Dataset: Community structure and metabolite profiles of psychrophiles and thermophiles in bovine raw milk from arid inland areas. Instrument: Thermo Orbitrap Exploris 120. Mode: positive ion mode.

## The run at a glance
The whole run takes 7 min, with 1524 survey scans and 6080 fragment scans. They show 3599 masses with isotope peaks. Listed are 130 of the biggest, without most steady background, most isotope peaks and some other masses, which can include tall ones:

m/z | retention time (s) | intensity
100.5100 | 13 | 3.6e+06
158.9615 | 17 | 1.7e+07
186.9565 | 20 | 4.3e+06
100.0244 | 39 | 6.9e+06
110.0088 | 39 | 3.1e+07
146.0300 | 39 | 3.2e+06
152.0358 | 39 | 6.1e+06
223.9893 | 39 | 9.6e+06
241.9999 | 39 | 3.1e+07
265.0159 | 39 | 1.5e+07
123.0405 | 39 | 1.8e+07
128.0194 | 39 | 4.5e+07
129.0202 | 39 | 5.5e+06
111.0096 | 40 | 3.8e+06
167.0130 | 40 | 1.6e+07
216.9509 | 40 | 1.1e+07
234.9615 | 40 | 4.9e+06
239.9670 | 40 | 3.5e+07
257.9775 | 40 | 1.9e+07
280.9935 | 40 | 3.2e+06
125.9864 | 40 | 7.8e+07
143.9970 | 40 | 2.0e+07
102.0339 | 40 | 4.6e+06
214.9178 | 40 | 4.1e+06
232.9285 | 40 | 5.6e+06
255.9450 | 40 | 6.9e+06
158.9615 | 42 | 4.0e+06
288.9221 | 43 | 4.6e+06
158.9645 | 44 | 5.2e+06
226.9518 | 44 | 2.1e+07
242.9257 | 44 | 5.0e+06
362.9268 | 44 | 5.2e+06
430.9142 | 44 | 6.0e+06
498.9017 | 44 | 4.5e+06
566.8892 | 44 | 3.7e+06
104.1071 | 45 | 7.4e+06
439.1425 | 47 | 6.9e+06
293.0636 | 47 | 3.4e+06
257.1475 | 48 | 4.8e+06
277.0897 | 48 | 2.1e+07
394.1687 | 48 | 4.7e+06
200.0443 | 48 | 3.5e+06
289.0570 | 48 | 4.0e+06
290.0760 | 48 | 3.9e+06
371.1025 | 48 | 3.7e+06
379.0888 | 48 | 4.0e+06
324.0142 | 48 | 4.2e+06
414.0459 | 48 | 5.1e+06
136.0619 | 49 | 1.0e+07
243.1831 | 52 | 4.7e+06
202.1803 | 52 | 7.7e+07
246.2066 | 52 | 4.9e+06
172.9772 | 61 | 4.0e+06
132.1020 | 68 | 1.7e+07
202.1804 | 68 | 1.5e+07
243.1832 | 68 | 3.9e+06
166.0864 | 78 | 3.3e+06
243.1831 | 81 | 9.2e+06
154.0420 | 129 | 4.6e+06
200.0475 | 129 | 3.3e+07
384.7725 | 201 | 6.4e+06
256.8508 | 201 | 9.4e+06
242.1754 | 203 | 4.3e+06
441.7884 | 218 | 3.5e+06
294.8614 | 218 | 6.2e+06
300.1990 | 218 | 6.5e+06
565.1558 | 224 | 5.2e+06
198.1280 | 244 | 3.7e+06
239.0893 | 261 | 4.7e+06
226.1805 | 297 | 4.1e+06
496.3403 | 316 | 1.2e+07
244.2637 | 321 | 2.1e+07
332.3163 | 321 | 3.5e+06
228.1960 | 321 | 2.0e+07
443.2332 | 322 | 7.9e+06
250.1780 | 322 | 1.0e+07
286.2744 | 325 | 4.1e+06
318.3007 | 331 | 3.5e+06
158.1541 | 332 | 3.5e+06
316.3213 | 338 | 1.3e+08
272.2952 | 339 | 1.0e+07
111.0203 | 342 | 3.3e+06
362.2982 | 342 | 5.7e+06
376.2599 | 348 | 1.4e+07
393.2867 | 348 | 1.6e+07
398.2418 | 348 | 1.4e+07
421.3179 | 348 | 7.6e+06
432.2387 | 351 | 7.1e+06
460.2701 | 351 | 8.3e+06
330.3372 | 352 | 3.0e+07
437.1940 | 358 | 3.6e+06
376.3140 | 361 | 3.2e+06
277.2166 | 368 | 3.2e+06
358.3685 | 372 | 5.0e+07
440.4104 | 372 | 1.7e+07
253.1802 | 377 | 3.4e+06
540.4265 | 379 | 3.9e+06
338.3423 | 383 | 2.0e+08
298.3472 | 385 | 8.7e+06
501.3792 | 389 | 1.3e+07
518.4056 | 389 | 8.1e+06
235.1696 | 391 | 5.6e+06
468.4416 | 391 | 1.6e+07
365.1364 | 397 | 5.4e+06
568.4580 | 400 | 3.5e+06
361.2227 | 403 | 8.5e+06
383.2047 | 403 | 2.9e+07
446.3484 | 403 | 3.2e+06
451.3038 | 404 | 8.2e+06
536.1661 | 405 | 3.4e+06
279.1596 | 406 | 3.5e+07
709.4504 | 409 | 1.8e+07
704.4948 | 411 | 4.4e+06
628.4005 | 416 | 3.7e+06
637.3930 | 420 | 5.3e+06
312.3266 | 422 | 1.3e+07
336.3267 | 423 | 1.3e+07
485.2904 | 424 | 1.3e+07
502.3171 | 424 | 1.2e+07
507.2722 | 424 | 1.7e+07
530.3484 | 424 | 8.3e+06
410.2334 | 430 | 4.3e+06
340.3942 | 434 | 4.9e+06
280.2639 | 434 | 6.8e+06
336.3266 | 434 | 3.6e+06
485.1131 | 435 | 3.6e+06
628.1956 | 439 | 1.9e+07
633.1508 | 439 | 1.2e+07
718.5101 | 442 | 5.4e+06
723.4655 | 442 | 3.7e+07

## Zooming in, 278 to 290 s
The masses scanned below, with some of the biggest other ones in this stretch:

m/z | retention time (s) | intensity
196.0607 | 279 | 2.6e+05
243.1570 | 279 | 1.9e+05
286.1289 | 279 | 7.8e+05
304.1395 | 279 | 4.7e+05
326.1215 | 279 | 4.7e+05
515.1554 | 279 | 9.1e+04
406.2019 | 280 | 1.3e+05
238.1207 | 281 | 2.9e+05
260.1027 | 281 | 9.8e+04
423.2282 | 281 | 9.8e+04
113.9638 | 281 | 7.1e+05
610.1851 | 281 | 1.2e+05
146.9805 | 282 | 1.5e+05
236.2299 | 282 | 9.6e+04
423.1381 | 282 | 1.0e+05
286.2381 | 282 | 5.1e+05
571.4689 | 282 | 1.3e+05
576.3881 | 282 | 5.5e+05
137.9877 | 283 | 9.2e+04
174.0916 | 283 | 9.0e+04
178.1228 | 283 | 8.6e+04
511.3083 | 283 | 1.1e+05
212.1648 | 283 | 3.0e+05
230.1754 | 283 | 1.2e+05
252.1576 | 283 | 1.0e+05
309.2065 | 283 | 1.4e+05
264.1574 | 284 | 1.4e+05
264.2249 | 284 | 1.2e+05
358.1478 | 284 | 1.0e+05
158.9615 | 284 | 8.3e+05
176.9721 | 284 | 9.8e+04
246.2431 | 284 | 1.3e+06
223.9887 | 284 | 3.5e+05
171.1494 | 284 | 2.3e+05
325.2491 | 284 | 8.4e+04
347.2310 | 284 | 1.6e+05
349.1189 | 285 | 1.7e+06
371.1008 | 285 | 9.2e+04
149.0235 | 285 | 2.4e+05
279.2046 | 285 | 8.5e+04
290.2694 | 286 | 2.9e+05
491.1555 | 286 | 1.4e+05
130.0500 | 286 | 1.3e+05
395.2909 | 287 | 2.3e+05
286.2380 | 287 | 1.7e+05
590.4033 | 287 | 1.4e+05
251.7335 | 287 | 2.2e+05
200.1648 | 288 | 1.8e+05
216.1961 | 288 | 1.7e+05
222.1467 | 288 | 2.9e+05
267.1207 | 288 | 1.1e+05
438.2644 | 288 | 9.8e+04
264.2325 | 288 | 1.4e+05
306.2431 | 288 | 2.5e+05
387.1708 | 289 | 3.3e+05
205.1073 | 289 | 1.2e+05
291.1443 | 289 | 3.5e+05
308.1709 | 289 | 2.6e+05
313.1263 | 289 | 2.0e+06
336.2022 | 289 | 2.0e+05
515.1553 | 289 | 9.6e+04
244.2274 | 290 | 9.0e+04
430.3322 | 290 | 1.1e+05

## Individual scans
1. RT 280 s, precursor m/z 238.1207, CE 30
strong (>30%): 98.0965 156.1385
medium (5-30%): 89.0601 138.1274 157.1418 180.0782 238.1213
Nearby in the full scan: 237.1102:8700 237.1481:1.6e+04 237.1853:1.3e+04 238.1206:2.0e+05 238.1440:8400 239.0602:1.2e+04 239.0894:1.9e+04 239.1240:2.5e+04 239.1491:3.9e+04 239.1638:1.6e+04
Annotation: Composition C11H21KNO2+; not identified further. Another ion of the same compound would help confirm this. Estimated probability 0.91.
Peaks:
  98.0965 = C6H12N+
  138.1274 = C9H16N+
  156.1385 = C9H18NO+
  180.0782 = C8H15KNO+
  238.1213 = C11H21KNO2+ (precursor)

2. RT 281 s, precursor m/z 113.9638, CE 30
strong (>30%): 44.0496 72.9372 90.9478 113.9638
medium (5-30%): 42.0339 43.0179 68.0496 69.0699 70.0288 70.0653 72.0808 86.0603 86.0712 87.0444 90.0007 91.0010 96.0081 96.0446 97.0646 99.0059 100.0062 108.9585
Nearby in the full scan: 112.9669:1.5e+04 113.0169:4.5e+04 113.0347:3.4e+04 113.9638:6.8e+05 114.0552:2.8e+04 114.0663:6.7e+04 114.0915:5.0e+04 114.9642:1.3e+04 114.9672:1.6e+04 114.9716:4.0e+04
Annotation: Reads as iron adduct ion (FeC2H4NO+). Estimated probability 0.97.

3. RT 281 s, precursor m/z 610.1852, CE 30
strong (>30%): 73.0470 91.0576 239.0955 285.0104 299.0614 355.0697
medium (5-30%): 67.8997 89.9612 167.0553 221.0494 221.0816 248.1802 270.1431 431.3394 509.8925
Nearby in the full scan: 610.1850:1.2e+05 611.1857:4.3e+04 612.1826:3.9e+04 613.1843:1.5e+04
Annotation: Reads as siloxane background ion. Estimated probability 0.95.

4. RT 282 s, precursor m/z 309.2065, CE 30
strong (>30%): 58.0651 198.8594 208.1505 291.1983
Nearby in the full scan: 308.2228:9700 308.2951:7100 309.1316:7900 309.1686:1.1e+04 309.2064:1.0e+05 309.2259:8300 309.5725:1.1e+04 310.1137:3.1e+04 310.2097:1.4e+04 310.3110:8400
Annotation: Ion formula probably C18H29O4+. This scan alone may not settle the call. Much of the strong signal is not assigned to this ion.

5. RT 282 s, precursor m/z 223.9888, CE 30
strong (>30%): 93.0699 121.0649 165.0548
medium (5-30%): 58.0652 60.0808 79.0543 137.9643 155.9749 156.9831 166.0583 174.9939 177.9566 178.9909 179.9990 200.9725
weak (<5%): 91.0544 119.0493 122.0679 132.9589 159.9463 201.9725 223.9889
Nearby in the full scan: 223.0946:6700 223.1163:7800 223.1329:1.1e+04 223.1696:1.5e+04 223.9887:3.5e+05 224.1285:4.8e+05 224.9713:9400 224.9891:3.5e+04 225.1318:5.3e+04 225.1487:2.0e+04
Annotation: No confident match or formula. The spectrum may be mixed.

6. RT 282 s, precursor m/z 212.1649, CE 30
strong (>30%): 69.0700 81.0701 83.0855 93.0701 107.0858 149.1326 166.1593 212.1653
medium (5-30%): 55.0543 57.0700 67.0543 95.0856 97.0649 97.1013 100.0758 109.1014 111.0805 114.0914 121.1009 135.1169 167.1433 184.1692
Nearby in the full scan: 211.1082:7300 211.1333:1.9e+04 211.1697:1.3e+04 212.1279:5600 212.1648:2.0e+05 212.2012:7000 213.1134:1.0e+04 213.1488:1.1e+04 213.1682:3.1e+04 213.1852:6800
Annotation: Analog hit: Dodecanedioic acid | O=C(O)CCCCCCCCCCC(=O)O | [M+H-H2O]+ | delta -0.9840 | +HN -O. Ion formula C12H22NO2+. Likely change: O replaced by NH (such as acid to amide). The formula is firmer than the structure.
Peaks:
  55.0543 = C4H7+
  57.0700 = C4H9+
  67.0543 = C5H7+
  69.0700 = C5H9+
  81.0701 = C6H9+
  83.0855 = C6H11+
  93.0701 = C7H9+
  95.0856 = C7H11+
  97.0649 = C6H9O+
  97.1013 = C7H13+
  107.0858 = C8H11+
  109.1014 = C8H13+
  111.0805 = C7H11O+
  114.0914 = C6H12NO+
  121.1009 = C9H13+
  135.1169 = C10H15+
  149.1326 = C11H17+
  166.1593 = C11H20N+
  167.1433 = C11H19O+
  212.1653 = C12H22NO2+ (precursor)

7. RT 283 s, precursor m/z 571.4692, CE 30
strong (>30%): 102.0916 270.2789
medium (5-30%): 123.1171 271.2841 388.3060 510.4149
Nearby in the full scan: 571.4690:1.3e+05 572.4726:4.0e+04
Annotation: Ion formula probably C32H63N2O6+. Estimated probability 0.51.
Peaks:
  102.0916 = C5H12NO+
  123.1171 = C9H15+
  270.2789 = C17H36NO+
  388.3060 = C21H42NO5+
  510.4149 = C30H56NO5+

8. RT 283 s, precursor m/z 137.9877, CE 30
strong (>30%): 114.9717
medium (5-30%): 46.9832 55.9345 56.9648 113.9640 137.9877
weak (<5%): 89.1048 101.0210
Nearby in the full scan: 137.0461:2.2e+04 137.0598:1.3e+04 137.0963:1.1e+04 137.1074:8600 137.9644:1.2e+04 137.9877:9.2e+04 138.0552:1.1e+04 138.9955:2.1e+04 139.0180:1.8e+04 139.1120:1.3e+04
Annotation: Reads as inorganic or metal-containing ion. Estimated probability 0.80.

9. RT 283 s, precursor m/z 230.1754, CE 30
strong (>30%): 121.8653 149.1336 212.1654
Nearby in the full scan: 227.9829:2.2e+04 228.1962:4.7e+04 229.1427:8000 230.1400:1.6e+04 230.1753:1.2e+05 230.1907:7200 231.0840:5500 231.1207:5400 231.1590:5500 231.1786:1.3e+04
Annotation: Composition C12H24NO3+; not identified further. Estimated probability 1.00.
Peaks:
  149.1336 = C11H17+
  212.1654 = C12H22NO2+

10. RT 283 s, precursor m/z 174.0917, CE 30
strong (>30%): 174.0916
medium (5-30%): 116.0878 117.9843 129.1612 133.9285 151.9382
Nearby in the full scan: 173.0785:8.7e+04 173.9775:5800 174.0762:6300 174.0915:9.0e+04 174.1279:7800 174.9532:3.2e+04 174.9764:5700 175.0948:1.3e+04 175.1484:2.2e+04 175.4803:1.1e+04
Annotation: Ion formula probably C11H12NO+.

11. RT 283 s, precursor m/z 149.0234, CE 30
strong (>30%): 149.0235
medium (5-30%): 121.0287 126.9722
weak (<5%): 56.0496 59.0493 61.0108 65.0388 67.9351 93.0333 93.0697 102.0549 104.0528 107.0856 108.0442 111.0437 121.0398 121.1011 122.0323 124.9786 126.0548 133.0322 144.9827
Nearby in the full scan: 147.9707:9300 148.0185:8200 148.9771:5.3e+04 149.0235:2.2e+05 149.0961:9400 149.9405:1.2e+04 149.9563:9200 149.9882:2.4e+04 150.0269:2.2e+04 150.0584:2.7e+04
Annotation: Composition C8H5O3+; not identified further.

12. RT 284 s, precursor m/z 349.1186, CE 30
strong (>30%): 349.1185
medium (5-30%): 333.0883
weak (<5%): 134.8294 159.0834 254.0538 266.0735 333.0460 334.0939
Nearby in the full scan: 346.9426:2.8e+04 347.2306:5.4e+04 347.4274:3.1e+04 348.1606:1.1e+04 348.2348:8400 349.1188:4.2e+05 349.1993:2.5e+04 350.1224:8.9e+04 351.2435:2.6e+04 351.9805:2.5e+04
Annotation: Ion formula probably C20H17N2O4+.

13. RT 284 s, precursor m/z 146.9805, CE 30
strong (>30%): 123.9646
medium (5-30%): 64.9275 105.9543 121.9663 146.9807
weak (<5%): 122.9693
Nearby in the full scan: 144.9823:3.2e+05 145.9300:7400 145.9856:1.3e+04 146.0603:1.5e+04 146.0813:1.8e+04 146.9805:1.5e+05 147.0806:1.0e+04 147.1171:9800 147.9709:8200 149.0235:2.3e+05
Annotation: Reads as inorganic or metal-containing ion. Estimated probability 0.80.

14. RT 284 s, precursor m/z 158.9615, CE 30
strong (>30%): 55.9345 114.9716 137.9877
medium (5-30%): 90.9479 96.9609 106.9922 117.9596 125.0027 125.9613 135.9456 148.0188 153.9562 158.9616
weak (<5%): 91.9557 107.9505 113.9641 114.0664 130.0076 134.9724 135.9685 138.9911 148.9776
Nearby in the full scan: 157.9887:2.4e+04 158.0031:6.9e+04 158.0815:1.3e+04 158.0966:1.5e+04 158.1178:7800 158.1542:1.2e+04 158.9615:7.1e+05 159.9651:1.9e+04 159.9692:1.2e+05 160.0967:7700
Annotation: Reads as salt cluster ion. Estimated probability 0.80.

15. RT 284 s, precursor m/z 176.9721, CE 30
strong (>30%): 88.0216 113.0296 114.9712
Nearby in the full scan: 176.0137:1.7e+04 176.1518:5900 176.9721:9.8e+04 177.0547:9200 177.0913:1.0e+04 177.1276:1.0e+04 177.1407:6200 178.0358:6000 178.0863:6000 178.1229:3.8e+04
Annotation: Reads as inorganic or metal-containing ion. This scan alone may not settle the call. Estimated probability 0.78.

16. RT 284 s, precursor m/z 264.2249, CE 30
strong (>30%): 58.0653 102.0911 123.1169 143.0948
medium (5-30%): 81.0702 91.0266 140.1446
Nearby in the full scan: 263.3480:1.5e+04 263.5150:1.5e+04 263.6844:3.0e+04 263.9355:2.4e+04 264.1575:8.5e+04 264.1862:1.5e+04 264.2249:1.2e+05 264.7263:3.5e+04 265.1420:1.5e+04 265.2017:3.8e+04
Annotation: Fragments with one fitting formula: 58.0653 C3H8N+. The spectrum may be mixed.

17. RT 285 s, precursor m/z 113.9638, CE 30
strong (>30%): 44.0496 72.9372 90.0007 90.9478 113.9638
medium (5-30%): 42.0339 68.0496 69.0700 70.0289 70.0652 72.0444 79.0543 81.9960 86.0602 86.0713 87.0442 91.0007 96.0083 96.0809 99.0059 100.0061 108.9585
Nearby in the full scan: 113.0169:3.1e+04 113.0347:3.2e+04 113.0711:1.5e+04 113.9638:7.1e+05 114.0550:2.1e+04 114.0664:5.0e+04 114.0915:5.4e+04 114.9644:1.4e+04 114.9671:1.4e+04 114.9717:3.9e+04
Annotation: Reads as iron adduct ion (FeC2H4NO+). Estimated probability 0.97.

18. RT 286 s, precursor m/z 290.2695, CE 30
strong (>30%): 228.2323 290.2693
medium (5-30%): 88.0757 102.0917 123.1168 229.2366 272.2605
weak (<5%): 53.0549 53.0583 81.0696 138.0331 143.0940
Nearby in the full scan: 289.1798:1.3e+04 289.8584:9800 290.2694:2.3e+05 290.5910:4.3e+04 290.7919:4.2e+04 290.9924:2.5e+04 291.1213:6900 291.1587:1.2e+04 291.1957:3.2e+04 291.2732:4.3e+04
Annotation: Likely formula C16H35NO3 ([M+H]+, ion C16H36NO3+). Estimated probability 0.78.
Chance of each structure for C16H35NO3 [M+H]+:
  0.23 N,N-bis(2-hydroxyethyl)dodecan-1-amine oxide, CCCCCCCCCCCC[N+]([O-])(CCO)CCO
  0.21 2-[decyl-[2-(2-hydroxyethoxy)ethyl]amino]ethanol, CCCCCCCCCCN(CCO)CCOCCO
  0.05 1-[bis(2-hydroxyethyl)amino]dodecan-2-ol, CCCCCCCCCCC(O)CN(CCO)CCO
  0.51 other
Peaks:
  81.0696 = C6H9+
  88.0757 = C4H10NO+
  102.0917 = C5H12NO+
  123.1168 = C9H15+
  228.2323 = C14H30NO+
  290.2693 = C16H36NO3+ (precursor)

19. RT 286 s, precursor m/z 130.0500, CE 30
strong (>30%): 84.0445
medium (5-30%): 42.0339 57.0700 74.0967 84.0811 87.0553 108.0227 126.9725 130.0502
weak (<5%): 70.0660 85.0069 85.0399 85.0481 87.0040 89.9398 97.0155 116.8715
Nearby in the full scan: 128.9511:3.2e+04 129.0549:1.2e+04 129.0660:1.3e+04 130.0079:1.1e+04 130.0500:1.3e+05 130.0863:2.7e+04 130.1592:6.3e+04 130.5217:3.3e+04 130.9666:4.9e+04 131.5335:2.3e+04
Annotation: [M+H]+ of C5H7NO3, probably Pyroglutamic acid, O=C1CCC(C(=O)O)N1. Estimated probability 0.72. Class: Carboxylic acids and derivatives. The spectrum may be mixed.
Chance of each structure for C5H7NO3 [M+H]+:
  0.72 Pyroglutamic acid, O=C1CCC(C(=O)O)N1
  0.28 other
Peaks:
  42.0339 = C2H4N+
  84.0445 = C4H6NO+
  130.0502 = C5H8NO3+ (precursor)

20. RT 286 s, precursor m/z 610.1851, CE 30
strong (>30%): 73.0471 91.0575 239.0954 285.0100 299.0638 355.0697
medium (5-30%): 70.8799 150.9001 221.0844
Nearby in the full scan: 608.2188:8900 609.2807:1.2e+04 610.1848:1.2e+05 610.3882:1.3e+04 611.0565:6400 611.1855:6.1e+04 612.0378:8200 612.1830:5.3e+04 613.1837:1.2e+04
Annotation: Reads as siloxane background ion. Estimated probability 0.95.

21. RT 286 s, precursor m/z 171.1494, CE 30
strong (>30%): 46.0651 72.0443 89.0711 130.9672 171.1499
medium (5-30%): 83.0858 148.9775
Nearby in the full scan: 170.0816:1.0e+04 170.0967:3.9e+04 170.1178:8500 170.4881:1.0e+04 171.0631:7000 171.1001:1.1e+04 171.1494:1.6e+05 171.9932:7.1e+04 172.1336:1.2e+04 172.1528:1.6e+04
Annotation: [M+H]+ of C9H18N2O, probably 3-Cyclohexyl-1,1-dimethylurea, CN(C)C(=O)NC1CCCCC1. Estimated probability 0.89. Class: Organic carbonic acids and derivatives.
Chance of each structure for C9H18N2O [M+H]+:
  0.89 3-Cyclohexyl-1,1-dimethylurea, CN(C)C(=O)NC1CCCCC1
  0.11 other
Peaks:
  46.0651 = C2H8N+
  72.0443 = C3H6NO+
  83.0858 = C6H11+ (piece *C1CCCCC1)
  89.0711 = C3H9N2O+
  171.1499 = C9H19N2O+ (precursor)

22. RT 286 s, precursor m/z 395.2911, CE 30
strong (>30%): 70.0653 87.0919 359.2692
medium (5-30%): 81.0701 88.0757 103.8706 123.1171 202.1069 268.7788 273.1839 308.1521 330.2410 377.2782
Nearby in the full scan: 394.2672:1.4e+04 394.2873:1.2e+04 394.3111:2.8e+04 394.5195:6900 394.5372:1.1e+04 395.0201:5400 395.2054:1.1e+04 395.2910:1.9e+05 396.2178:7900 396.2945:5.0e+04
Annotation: Composition C22H39N2O4+; not identified further. Estimated probability 0.98.
Peaks:
  70.0653 = C4H8N+
  81.0701 = C6H9+
  87.0919 = C4H11N2+
  88.0757 = C4H10NO+
  123.1171 = C9H15+
  202.1069 = C9H16NO4+
  359.2692 = C22H35N2O2+

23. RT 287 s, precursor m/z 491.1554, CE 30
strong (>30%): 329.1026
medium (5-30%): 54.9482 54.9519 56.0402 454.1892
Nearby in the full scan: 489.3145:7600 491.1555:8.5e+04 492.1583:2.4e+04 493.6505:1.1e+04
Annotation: Ion formula probably C24H27O11+. Estimated probability 0.72.
Chance of each structure for C24H26O11 [M+H]+:
  0.37 Lethedoside a, COc1cc(OC2OC(CO)C(O)C(O)C2O)c2c(=O)cc(-c3ccc(OC)c(OC)c3)oc2c1
  0.06 Cladrastin 7-O-glucoside, COc1ccc(-c2coc3cc(OC4OC(CO)C(O)C(O)C4O)c(OC)cc3c2=O)cc1OC
  0.57 other
Peaks:
  329.1026 = C18H17O6+

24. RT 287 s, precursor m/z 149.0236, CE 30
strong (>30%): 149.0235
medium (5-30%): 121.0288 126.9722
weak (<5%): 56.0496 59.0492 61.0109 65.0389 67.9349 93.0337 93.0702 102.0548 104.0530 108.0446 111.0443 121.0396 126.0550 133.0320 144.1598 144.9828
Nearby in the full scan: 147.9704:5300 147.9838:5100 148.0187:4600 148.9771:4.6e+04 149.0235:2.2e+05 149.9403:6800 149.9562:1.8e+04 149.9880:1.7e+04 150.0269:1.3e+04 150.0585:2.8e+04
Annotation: Composition C8H5O3+; not identified further.

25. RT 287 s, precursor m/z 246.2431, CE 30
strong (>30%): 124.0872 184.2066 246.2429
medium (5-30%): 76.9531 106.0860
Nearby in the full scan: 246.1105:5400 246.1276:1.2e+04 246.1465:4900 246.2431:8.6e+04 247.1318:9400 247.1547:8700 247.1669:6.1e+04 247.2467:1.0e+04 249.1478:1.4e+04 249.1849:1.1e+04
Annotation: Composition C14H32NO2+; not identified further.

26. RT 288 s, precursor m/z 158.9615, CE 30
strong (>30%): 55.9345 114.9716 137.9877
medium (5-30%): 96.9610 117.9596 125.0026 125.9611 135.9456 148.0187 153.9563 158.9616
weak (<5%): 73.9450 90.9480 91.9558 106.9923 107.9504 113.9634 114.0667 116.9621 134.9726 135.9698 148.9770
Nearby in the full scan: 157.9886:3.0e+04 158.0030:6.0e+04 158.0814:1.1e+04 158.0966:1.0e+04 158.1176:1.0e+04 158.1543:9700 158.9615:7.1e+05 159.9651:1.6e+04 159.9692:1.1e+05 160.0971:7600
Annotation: Reads as salt cluster ion. Estimated probability 0.80.

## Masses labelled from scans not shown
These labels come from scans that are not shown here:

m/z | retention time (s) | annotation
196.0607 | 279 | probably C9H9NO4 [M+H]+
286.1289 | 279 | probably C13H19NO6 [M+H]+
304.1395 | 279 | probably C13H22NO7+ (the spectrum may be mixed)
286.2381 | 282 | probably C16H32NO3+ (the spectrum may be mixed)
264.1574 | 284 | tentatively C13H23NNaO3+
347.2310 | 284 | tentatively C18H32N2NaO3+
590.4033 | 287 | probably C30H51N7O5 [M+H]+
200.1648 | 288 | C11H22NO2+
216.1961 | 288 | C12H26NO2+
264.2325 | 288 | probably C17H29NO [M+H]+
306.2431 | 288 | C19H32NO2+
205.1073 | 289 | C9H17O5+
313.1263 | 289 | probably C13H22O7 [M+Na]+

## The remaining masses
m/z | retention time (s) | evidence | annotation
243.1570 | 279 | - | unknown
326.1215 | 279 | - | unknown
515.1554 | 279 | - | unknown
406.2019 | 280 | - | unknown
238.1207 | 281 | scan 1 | probably C11H21KNO2+
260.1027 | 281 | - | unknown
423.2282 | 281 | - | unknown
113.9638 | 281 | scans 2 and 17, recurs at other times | probably an iron adduct ion (perhaps background, or a peak's tail)
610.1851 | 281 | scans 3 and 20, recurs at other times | probably a siloxane background ion (perhaps background, or a peak's tail)
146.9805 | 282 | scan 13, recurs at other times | probably an inorganic or metal-containing ion (perhaps background, or a peak's tail)
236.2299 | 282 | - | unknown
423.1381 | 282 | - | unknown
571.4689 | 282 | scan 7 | tentatively C32H63N2O6+
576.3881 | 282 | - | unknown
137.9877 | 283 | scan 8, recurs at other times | probably an inorganic or metal-containing ion (perhaps background, or a peak's tail)
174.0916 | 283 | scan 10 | tentatively C11H12NO+
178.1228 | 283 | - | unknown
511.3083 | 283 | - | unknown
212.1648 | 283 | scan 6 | C12H22NO2+
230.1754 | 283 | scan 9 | C12H24NO3+
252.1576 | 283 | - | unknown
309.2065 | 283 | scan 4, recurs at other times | tentatively C18H29O4+ (the spectrum may be mixed) (perhaps background, or a peak's tail)
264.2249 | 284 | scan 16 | unknown
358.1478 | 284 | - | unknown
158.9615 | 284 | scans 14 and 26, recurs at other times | probably a salt cluster ion (perhaps background, or a peak's tail)
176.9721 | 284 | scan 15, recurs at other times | probably an inorganic or metal-containing ion (perhaps background, or a peak's tail)
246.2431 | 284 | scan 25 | probably C14H32NO2+
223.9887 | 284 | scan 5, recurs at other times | unknown (perhaps background, or a peak's tail)
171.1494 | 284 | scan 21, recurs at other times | likely 3-Cyclohexyl-1,1-dimethylurea, C9H18N2O [M+H]+ (perhaps background, or a peak's tail)
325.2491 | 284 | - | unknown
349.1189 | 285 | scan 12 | tentatively C20H17N2O4+
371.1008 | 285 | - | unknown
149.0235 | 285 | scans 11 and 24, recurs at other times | probably C8H5O3+ (perhaps background, or a peak's tail)
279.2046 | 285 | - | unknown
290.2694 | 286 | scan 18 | probably C16H35NO3 [M+H]+
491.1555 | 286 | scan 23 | tentatively C24H27O11+
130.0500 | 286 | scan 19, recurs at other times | likely Pyroglutamic acid, C5H7NO3 [M+H]+ (the spectrum may be mixed) (perhaps background, or a peak's tail)
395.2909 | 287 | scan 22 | C22H39N2O4+
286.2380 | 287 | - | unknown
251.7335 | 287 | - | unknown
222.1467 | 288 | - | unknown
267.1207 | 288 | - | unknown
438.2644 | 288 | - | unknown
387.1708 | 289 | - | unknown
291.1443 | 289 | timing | probably [M+H]+ of the molecule that gives 313.1263 (C13H22O7)
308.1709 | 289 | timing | probably [M+NH4]+ of the molecule that gives 313.1263 (C13H22O7)
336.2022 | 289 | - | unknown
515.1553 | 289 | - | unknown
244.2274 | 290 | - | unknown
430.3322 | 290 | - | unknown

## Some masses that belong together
- At 289 s, 3 masses probably come from one molecule, C13H22O7: 313.1263 [M+Na]+, 291.1443 [M+H]+ and 308.1709 [M+NH4]+.